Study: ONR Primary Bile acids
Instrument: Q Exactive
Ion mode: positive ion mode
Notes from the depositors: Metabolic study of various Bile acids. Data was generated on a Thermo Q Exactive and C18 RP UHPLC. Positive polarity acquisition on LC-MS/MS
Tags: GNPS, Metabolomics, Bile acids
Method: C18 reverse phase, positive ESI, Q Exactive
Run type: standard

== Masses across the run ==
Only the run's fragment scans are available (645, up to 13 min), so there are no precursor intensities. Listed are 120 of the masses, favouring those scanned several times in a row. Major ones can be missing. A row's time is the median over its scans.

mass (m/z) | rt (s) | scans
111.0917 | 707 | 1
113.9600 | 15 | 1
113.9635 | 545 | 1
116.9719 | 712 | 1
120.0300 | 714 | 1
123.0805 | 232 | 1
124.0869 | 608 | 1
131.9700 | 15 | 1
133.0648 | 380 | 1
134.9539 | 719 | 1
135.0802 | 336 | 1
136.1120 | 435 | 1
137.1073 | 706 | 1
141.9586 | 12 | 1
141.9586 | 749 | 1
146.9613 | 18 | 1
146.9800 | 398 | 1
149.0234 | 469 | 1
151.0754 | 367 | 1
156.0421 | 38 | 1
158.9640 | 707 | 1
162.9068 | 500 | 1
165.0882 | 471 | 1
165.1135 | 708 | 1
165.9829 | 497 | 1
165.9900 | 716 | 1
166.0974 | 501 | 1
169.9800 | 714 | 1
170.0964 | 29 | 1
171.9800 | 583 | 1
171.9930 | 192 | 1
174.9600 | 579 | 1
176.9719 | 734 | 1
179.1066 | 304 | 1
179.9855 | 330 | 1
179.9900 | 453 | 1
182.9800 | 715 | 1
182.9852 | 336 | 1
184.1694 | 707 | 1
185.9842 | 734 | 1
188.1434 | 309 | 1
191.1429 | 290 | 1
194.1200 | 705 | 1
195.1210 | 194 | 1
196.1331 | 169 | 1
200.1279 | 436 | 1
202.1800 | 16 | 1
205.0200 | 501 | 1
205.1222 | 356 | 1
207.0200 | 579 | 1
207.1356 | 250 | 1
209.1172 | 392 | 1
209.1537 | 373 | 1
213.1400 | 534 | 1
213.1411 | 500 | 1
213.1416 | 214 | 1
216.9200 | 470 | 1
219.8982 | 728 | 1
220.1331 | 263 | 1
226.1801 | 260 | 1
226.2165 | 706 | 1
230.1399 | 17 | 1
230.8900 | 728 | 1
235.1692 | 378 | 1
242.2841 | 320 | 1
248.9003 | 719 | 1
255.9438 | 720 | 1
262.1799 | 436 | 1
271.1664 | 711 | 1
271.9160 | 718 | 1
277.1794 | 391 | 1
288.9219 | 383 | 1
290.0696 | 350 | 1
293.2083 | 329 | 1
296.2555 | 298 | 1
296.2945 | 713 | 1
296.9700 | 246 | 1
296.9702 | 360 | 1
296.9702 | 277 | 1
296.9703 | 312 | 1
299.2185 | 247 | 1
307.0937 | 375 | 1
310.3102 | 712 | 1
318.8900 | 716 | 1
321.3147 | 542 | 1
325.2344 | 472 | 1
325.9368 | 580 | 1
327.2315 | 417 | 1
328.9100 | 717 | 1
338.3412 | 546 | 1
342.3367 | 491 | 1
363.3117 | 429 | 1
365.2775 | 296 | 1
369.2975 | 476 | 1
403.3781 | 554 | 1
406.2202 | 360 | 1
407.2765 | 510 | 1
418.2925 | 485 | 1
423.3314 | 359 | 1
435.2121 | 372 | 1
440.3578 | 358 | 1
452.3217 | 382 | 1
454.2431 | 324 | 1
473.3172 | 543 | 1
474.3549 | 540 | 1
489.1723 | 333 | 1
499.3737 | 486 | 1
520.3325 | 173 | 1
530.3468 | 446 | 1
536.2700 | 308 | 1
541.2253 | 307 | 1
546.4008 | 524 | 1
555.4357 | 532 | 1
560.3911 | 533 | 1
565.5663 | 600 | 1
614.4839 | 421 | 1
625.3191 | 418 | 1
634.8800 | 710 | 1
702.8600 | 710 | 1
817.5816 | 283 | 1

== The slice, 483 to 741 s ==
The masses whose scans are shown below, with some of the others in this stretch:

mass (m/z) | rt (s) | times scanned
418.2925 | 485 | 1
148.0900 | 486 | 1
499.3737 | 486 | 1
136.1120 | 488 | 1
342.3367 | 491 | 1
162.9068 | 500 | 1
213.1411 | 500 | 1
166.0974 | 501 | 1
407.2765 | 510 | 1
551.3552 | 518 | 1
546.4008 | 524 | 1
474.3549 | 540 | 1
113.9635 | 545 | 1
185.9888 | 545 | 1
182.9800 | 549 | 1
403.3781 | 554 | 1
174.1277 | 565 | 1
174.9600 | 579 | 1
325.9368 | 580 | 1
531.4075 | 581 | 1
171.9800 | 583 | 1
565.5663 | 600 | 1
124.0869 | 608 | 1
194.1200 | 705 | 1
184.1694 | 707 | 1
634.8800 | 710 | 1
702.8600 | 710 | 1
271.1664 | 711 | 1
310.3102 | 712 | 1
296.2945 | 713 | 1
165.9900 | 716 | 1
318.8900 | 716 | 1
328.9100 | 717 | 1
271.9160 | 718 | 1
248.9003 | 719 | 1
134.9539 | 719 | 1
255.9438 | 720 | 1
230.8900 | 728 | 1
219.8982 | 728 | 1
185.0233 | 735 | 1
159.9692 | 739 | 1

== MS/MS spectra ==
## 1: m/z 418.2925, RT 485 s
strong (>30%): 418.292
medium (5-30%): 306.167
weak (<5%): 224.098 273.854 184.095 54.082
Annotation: Best ion formula, uncertain: C23H41NNaO4+. This ion alone may not settle the call.
Assigned peaks:
418.292 C23H41NNaO4+ (precursor)
306.167 C15H25NNaO4+
184.095 C7H15NNaO3+

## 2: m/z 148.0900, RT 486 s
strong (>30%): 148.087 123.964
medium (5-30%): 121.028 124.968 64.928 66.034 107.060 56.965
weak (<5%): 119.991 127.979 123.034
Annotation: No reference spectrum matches. Formula: undetermined.

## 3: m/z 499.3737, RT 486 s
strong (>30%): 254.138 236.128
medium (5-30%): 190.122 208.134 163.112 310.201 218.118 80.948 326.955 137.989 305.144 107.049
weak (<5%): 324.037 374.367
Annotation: Best ion formula, uncertain: C27H51N2O6+.
Assigned peaks:
310.201 C17H28NO4+
254.138 C13H20NO4+
236.128 C13H18NO3+
218.118 C13H16NO2+
208.134 C12H18NO2+
190.122 C12H16NO+
163.112 C11H15O+
107.049 C7H7O+

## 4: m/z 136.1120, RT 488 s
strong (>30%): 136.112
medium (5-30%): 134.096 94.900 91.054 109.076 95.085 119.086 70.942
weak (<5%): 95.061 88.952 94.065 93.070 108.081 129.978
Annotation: The ion is C9H14N+.

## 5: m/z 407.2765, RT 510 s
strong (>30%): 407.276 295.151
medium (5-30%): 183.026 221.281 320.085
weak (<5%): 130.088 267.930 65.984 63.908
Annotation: Best ion formula, uncertain: C22H40NaO5+.
Assigned peaks:
407.276 C22H40NaO5+ (precursor)
295.151 C14H24NaO5+
183.026 C6H8NaO5+

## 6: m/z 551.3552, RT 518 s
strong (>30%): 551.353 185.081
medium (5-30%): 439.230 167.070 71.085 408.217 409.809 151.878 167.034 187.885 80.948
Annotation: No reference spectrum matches. Ranked ion formulas (unconfirmed): C29H52NaO8+, score 0.13. Small ions: 71.085 C5H11+.

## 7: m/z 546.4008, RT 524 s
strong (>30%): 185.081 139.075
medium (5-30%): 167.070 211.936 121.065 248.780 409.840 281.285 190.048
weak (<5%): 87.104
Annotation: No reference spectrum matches. Ranked ion formulas (unconfirmed): C29H56NO8+, score 0.11. Small ions: 139.075 C8H11O2+, 121.065 C8H9O+.

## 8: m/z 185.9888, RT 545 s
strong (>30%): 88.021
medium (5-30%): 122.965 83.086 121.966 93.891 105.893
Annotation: Likely inorganic or metal-containing ion.

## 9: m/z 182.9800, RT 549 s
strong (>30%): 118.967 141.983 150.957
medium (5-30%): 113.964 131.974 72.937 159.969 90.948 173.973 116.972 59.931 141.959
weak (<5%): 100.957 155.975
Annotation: Likely inorganic or metal-containing ion.

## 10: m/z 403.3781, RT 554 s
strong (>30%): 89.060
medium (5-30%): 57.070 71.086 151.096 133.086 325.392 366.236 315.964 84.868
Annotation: [M+H]+ of C24H50O4; probably 2-[2-(2-octadecoxyethoxy)ethoxy]ethanol, CCCCCCCCCCCCCCCCCCOCCOCCOCCO or a near isomer.
Assigned peaks:
151.096 C6H15O4+
71.086 C5H11+
57.070 C4H9+

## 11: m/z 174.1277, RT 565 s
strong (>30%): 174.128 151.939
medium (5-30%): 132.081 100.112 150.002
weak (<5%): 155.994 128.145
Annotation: Ion C12H16N+, likely [M+H]+ of C12H15N; structure open.

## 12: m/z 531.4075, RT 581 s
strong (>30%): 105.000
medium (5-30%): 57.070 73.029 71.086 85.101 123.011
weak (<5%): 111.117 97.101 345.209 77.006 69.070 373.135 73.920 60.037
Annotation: [M+H]+ of C30H58O5S; probably CCCCCCCCCCCCOC(=O)CCSCCC(=O)OCCCCCCC(O)CCCCC or a near isomer.
Assigned peaks:
123.011 C3H7O3S+
111.117 C8H15+
105.000 C3H5O2S+
85.101 C6H13+
73.029 C3H5O2+
71.086 C5H11+
57.070 C4H9+

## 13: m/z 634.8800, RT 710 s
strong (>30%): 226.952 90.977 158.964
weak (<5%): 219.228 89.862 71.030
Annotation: Likely salt cluster ion.

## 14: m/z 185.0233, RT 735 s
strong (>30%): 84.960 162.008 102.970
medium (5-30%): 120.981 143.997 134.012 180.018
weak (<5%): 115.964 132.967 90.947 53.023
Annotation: Probably not a sample metabolite as such: calcium adduct ion, CaC5H9N2O3+.

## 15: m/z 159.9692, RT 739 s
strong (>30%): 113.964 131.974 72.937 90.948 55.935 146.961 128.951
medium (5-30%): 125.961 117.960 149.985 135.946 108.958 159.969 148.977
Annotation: Likely inorganic or metal-containing ion.

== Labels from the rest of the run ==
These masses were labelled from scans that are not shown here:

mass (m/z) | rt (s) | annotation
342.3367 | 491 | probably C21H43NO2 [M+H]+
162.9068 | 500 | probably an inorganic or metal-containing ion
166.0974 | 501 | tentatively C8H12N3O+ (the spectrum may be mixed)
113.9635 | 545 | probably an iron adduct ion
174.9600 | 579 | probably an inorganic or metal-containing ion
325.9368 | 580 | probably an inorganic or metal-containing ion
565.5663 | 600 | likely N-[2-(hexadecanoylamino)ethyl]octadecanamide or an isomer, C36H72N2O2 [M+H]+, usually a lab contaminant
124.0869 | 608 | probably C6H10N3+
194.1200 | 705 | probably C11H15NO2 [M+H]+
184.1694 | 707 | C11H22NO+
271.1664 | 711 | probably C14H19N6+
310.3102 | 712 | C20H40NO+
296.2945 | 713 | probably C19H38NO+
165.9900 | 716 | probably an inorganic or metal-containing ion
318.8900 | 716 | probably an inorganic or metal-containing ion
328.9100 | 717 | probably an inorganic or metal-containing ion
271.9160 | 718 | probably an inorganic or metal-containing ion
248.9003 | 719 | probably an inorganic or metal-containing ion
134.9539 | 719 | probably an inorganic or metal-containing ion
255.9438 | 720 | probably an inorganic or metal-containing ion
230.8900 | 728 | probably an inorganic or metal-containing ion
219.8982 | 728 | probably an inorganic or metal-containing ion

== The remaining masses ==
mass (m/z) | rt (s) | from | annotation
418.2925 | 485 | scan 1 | tentatively C23H41NNaO4+
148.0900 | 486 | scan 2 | not assigned
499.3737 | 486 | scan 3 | tentatively C27H51N2O6+
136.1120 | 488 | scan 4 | probably C9H14N+
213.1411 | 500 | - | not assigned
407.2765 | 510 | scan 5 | tentatively C22H40NaO5+
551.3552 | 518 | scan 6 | not assigned
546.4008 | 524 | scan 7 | not assigned
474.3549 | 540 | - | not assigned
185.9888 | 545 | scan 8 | probably an inorganic or metal-containing ion
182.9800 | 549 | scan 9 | probably an inorganic or metal-containing ion
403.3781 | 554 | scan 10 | likely 2-[2-(2-octadecoxyethoxy)ethoxy]ethanol or an isomer, C24H50O4 [M+H]+, usually a lab contaminant
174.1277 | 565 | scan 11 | probably C12H15N [M+H]+
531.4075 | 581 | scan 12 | likely CCCCCCCCCCCCOC(=O)CCSCCC(=O)OCCCCCCC(O)CCCCC or an isomer, C30H58O5S [M+H]+, usually a lab contaminant
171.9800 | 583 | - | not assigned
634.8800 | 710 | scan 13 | probably a salt cluster ion
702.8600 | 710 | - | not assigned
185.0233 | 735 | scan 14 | probably a calcium adduct ion
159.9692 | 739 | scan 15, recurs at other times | probably an inorganic or metal-containing ion (perhaps background, or a peak's tail)